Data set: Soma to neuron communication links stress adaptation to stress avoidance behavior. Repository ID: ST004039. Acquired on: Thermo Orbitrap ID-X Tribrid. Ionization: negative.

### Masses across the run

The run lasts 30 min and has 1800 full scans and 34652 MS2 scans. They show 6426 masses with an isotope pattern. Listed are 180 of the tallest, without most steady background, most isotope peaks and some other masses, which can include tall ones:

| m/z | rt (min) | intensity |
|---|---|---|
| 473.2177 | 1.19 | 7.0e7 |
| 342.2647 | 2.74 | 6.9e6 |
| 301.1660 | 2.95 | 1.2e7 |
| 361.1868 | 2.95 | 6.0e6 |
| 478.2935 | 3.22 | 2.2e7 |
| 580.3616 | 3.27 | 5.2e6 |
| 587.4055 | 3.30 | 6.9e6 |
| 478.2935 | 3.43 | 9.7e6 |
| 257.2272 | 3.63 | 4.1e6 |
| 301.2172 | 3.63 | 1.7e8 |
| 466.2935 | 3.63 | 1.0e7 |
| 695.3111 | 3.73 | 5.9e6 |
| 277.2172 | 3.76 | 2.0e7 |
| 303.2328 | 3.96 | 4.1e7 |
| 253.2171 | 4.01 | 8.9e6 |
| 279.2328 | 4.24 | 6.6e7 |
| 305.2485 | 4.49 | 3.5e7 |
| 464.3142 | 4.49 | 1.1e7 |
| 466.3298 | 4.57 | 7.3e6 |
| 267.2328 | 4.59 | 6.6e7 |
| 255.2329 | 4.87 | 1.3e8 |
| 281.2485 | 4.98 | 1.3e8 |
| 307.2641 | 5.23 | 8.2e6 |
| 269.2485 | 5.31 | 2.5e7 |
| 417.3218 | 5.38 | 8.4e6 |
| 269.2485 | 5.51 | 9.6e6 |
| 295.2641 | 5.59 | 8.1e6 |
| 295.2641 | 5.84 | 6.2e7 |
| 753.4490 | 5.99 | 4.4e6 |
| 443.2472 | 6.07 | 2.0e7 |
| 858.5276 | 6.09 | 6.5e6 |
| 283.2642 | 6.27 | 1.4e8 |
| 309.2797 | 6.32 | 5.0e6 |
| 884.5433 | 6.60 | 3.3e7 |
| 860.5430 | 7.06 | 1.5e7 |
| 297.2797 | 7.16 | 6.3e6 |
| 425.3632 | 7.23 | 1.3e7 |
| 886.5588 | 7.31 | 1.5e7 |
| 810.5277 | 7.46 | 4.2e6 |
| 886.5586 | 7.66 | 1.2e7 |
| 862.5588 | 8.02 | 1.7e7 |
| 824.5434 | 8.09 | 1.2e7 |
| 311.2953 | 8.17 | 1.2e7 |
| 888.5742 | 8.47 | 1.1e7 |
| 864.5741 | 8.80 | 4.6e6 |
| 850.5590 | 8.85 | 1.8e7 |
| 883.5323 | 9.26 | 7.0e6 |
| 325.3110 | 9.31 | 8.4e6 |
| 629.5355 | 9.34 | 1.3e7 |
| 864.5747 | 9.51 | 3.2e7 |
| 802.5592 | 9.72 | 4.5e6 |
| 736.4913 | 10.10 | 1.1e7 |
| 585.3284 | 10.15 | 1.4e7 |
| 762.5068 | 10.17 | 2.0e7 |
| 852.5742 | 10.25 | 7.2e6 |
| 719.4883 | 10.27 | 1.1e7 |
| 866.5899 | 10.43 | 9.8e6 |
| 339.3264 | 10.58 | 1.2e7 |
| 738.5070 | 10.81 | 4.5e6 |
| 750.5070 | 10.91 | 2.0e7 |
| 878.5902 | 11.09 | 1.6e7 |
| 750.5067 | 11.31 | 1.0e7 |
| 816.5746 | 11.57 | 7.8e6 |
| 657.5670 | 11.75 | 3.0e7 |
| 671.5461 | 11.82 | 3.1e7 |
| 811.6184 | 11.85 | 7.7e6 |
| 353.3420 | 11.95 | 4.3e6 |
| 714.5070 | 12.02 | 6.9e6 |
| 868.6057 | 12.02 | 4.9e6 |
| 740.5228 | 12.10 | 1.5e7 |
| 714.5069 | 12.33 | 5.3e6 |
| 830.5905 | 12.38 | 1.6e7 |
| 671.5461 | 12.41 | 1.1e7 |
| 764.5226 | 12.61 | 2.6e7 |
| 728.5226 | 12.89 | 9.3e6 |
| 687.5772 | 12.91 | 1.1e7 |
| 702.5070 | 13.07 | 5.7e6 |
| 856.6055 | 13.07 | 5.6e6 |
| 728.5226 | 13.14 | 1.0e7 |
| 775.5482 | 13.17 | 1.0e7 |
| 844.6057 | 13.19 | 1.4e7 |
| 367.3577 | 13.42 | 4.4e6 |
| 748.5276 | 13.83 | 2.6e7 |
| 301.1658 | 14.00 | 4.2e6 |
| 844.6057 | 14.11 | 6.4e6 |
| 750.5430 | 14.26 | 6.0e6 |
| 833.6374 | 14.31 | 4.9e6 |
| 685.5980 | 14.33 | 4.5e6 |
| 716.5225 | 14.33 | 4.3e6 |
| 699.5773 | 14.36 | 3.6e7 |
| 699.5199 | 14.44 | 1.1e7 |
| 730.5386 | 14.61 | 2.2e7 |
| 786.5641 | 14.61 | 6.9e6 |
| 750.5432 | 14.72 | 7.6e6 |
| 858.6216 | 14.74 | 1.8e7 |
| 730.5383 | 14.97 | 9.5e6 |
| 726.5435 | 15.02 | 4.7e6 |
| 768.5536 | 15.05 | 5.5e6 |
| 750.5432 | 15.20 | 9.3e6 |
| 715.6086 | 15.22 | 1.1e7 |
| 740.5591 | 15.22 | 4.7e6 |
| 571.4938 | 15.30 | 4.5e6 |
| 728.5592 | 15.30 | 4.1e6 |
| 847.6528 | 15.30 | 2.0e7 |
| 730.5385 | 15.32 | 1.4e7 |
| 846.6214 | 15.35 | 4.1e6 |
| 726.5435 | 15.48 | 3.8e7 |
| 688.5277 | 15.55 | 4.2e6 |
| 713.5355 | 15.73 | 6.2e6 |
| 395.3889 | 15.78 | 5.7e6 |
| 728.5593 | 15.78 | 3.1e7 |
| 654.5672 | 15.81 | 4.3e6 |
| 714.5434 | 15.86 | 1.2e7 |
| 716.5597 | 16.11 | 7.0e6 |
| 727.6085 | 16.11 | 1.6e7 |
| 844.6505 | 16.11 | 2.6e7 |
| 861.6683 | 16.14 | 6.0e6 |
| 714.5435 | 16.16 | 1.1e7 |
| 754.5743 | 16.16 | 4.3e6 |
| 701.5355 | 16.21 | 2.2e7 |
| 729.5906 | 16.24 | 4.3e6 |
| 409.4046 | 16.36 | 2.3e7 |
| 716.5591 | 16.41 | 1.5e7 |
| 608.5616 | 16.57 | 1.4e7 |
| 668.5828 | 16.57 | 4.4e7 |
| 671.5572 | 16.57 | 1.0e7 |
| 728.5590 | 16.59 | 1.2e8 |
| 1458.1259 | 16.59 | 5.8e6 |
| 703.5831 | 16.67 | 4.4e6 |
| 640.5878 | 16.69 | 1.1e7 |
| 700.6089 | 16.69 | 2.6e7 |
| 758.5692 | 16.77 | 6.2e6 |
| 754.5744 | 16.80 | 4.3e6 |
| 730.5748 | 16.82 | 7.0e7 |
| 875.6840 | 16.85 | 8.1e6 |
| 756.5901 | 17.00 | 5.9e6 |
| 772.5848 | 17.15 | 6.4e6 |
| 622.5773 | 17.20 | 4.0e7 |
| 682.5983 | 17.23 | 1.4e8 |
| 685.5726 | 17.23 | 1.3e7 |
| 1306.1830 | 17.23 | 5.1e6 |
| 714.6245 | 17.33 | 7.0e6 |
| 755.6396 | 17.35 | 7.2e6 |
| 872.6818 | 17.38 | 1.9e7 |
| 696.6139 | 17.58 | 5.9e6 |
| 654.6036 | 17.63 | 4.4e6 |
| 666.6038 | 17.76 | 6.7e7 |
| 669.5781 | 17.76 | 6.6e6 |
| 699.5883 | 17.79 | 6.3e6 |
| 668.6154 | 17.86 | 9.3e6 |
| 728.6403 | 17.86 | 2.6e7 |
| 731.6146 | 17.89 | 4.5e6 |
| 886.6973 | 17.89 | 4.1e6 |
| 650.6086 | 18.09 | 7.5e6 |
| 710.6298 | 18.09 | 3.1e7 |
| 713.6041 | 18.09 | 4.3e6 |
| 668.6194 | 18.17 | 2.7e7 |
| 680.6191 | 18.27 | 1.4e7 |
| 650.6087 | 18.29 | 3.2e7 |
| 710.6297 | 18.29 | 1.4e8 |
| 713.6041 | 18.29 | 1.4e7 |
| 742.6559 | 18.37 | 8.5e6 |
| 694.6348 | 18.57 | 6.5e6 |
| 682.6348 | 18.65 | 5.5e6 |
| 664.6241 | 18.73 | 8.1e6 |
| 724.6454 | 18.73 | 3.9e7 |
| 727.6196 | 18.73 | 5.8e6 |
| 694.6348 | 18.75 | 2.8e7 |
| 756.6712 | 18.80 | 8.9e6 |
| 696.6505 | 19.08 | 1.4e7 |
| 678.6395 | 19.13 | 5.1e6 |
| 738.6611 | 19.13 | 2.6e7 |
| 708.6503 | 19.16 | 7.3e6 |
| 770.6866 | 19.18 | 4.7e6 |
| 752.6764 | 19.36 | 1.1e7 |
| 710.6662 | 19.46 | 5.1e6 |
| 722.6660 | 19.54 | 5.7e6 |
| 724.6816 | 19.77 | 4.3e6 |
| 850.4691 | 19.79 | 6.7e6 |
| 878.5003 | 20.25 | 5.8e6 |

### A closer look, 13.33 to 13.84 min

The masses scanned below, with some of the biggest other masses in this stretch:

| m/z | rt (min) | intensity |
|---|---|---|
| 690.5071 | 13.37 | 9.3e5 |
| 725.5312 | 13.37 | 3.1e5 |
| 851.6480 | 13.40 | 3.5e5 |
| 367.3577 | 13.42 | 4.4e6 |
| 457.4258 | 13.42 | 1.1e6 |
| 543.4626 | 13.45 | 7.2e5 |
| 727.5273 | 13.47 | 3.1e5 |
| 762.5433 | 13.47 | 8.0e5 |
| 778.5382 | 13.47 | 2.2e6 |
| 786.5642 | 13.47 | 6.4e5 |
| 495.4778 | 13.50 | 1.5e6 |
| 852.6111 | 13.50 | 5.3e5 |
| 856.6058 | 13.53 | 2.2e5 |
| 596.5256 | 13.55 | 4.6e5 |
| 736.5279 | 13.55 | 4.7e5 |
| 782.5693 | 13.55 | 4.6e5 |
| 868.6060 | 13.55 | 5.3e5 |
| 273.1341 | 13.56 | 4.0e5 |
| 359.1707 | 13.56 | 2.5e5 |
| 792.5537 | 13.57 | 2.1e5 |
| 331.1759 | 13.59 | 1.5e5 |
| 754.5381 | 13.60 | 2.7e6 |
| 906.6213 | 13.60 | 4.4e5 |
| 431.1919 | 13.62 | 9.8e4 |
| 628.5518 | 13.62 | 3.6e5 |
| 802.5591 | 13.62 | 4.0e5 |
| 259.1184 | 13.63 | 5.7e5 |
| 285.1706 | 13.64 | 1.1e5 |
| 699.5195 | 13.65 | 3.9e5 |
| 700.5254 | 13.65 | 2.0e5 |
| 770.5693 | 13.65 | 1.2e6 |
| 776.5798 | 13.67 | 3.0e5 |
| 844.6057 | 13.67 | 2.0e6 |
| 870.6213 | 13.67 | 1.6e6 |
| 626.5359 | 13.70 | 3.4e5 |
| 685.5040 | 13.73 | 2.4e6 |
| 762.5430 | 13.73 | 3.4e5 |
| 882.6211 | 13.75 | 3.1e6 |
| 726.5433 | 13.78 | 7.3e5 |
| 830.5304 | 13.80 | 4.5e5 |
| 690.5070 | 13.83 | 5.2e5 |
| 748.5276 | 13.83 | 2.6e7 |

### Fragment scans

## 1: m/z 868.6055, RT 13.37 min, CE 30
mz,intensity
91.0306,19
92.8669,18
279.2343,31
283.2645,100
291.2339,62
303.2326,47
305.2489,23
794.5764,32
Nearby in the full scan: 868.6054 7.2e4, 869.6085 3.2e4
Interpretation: Ion C48H87NO10P-, likely [M+CH3COO]- of C46H84NO8P; structure open. Likely class: Glycerophospholipids.
Peak formulas, by exact mass:
283.2645 C18H35O2-
303.2326 C20H31O2-
305.2489 C20H33O2-

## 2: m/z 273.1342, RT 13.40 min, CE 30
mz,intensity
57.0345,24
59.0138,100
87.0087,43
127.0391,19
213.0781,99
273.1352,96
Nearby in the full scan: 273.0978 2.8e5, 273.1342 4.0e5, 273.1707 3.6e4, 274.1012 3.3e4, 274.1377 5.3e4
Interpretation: Ion formula C13H21O6-; adduct and structure open.
Peak formulas, by exact mass:
57.0345 C3H5O-
59.0138 C2H3O2-
87.0087 C3H3O3-
127.0391 C6H7O3-
273.1352 C13H21O6- (precursor)

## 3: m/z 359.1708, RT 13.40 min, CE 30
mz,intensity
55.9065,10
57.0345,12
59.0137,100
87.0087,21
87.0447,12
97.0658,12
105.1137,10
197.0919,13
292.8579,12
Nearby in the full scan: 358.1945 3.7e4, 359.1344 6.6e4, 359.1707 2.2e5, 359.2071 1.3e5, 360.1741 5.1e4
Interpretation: Ion formula C17H27O8-; adduct and structure open.
Peak formulas, by exact mass:
57.0345 C3H5O-
59.0137 C2H3O2-
87.0087 C3H3O3-
87.0447 C4H7O2-
97.0658 C6H9O-

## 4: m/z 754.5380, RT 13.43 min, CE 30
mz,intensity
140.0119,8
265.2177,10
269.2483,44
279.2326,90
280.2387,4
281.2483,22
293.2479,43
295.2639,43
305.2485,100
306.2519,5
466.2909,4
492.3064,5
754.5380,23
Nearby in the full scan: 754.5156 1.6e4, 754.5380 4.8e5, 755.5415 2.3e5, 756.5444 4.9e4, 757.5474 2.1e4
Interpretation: PE 37:3, C42H78NO8P, [M-H]-; phosphatidylethanolamine by its class-specific fragments. Only the total of carbons and double bonds is known.
Peak formulas, by exact mass:
140.0119 C2H7NO4P-
265.2177 C17H29O2-
269.2483 C17H33O2-
279.2326 C18H31O2-
281.2483 C18H33O2-
293.2479 C19H33O2-
295.2639 C19H35O2-
305.2485 C20H33O2-
754.5380 C42H77NO8P- (precursor)

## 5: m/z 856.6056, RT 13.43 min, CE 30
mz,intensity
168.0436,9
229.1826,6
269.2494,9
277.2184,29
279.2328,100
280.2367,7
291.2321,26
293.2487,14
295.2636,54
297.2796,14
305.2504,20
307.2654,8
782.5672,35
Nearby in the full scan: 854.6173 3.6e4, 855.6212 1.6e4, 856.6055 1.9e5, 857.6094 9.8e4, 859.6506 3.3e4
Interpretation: phosphatidylcholine; PC 18:2_19:1; C45H84NO8P; [M+CH3COO]-.
Peak formulas, by exact mass:
168.0436 C4H11NO4P-
269.2494 C17H33O2-
279.2328 C18H31O2-
291.2321 C19H31O2-
293.2487 C19H33O2-
295.2636 C19H35O2-
297.2796 C19H37O2-

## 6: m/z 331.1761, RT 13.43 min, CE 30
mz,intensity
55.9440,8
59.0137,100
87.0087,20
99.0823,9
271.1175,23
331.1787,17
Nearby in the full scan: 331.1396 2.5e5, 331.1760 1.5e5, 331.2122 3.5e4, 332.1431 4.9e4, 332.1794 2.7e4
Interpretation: Ion formula C16H27O7-; adduct and structure open.
Peak formulas, by exact mass:
59.0137 C2H3O2-
87.0087 C3H3O3-
99.0823 C6H11O-
331.1787 C16H27O7- (precursor)

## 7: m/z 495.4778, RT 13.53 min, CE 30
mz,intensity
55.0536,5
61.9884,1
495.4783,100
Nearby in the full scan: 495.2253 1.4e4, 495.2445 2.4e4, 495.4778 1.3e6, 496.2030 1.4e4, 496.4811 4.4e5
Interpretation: Tentative composition C32H63O3-. A better scan would help confirm this.

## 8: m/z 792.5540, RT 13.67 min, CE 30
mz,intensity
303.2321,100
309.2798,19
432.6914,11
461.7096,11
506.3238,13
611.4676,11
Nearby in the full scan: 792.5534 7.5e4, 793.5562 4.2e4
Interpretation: Ion C45H79NO8P-, likely [M-H]- of C45H80NO8P; structure open. Likely class: Glycerophospholipids.
Peak formulas, by exact mass:
303.2321 C20H31O2-
309.2798 C20H37O2-
506.3238 C25H49NO7P-
611.4676 C39H63O5-

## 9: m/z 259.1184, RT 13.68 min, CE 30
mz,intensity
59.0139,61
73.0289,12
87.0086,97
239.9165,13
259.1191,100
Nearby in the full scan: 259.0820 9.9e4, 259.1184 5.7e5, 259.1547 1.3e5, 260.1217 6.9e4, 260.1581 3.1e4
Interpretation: Ion formula C12H19O6-; adduct and structure open.
Peak formulas, by exact mass:
59.0139 C2H3O2-
73.0289 C3H5O2-
87.0086 C3H3O3-
259.1191 C12H19O6- (precursor)

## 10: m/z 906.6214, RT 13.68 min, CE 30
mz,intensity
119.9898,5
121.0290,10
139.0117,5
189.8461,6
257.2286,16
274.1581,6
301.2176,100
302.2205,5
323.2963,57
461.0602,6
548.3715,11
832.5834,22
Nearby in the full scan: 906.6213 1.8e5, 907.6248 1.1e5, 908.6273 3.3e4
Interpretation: [M+CH3COO]- of PC 20:5_21:1, C49H86NO8P (rule-based lipid annotation). Chain lengths come from the fragments; sn-positions and double-bond positions are open.
Peak formulas, by exact mass:
121.0290 C7H5O2-
274.1581 C13H25NO3P-
301.2176 C20H29O2-
323.2963 C21H39O2-
548.3715 C28H55NO7P-
832.5834 C48H83NO8P- (loss of C3H6O2)

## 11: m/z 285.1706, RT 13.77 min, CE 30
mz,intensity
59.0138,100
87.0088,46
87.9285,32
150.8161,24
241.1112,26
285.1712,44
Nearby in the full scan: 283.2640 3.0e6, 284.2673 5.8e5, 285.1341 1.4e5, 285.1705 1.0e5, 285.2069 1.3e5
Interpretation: Tentative composition C15H25O5-. The spectrum may be mixed.
Peak formulas, by exact mass:
59.0138 C2H3O2-
87.0088 C3H3O3-
285.1712 C15H25O5- (precursor)

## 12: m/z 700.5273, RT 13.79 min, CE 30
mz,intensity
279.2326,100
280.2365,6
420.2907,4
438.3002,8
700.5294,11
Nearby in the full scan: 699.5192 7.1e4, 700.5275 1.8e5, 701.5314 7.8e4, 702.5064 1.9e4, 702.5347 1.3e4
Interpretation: Ion C39H75NO7P-, likely [M-H]- of C39H76NO7P; structure open. Likely class: Glycerophospholipids.
Peak formulas, by exact mass:
279.2326 C18H31O2-
700.5294 C39H75NO7P- (precursor)

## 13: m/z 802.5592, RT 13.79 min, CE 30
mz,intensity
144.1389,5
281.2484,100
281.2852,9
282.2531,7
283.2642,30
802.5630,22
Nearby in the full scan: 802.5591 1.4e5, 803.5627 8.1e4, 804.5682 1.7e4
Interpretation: Tentative composition C43H81NO10P-. Likely class: Glycerophospholipids.
Peak formulas, by exact mass:
144.1389 C8H18NO-
281.2484 C18H33O2-
281.2852 C19H37O-
283.2642 C18H35O2-
802.5630 C43H81NO10P- (precursor)
Structure candidates for C43H82NO10P [M-H]-, most likely first:
CCCCCCCCC=CCCCCCCCC(=O)OC(COC(=O)CCCCCCCCCCCCCCCCC)COP(=O)(O)OCCNCC(=O)O (0.07)
CCCCCCCCC=CCCCCCCCC(=O)OCC(COP(=O)(O)OCC(N)(CO)CO)OC(=O)CCCCCCCC=CCCCCCCCC (0.05)
none of these (0.88)

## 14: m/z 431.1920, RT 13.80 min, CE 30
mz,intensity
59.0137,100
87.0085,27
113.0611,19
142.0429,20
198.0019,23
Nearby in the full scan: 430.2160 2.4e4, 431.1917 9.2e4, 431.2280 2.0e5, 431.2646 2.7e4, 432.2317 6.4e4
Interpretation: Tentative composition C20H31O10-. The spectrum may be mixed.
Peak formulas, by exact mass:
59.0137 C2H3O2-
87.0085 C3H3O3-
113.0611 C6H9O2-
142.0429 C10H6O-•

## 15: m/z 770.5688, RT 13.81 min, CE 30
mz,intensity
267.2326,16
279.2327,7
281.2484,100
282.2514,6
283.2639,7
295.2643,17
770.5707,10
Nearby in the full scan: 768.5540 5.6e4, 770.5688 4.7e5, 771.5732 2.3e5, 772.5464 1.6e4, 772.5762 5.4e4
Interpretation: Ion C43H81NO8P-, likely [M-H]- of C43H82NO8P; structure open. Likely class: Glycerophospholipids.
Peak formulas, by exact mass:
267.2326 C17H31O2-
279.2327 C18H31O2-
281.2484 C18H33O2-
283.2639 C18H35O2-
295.2643 C19H35O2-
770.5707 C43H81NO8P- (precursor)

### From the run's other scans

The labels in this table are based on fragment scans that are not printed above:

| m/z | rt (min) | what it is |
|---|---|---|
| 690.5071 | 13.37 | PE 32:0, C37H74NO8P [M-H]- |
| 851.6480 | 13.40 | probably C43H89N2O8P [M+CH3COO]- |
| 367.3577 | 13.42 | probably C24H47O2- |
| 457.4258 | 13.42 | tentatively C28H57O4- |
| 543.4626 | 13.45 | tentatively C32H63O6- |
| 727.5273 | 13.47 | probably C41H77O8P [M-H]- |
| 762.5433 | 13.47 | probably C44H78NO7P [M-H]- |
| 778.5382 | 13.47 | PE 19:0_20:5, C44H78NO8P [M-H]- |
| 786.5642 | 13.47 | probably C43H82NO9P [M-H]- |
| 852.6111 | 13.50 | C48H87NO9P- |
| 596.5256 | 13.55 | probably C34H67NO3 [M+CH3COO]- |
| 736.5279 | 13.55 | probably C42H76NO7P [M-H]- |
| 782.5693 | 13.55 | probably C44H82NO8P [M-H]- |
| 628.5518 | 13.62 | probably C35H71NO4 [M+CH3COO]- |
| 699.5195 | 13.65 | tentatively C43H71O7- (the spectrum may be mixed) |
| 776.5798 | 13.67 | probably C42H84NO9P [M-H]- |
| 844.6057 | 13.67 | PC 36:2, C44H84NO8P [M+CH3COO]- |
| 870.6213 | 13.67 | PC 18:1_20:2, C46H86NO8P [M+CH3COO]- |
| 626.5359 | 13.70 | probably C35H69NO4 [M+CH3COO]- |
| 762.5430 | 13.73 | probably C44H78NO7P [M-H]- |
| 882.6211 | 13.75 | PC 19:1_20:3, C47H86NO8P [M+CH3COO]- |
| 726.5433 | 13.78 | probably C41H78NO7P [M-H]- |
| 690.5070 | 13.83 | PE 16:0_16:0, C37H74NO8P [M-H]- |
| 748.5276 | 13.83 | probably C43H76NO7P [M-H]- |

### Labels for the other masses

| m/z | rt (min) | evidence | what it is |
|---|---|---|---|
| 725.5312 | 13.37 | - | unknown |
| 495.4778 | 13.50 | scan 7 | tentatively C32H63O3- |
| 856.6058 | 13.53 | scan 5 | PC 18:2_19:1, C45H84NO8P [M+CH3COO]- |
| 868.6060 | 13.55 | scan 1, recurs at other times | probably C46H84NO8P [M+CH3COO]- (perhaps background, or a peak's tail) |
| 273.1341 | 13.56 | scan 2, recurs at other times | C13H21O6- (perhaps background, or a peak's tail) |
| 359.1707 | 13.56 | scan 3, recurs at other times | C17H27O8- (perhaps background, or a peak's tail) |
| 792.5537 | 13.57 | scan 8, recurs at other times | probably C45H80NO8P [M-H]- (perhaps background, or a peak's tail) |
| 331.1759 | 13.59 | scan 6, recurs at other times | C16H27O7- (perhaps background, or a peak's tail) |
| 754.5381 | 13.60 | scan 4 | PE 37:3, C42H78NO8P [M-H]- |
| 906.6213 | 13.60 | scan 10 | PC 20:5_21:1, C49H86NO8P [M+CH3COO]- |
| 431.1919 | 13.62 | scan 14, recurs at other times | tentatively C20H31O10- (the spectrum may be mixed) (perhaps background, or a peak's tail) |
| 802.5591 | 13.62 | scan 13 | tentatively C43H81NO10P- |
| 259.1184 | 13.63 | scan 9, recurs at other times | C12H19O6- (perhaps background, or a peak's tail) |
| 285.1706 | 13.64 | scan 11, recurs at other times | tentatively C15H25O5- (the spectrum may be mixed) (perhaps background, or a peak's tail) |
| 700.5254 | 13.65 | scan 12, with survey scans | probably an isotope peak of 699.5195, and not the ion that its scan alone suggests |
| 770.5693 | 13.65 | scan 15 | probably C43H82NO8P [M-H]- |
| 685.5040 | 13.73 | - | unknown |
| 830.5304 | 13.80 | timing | probably [M-H+CH3COONa]- of the molecule that gives 748.5276 (C43H76NO7P) |

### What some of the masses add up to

- At 13.83 min, 2 masses probably come from one molecule, C43H76NO7P: 748.5276 [M-H]- and 830.5304 [M-H+CH3COONa]-.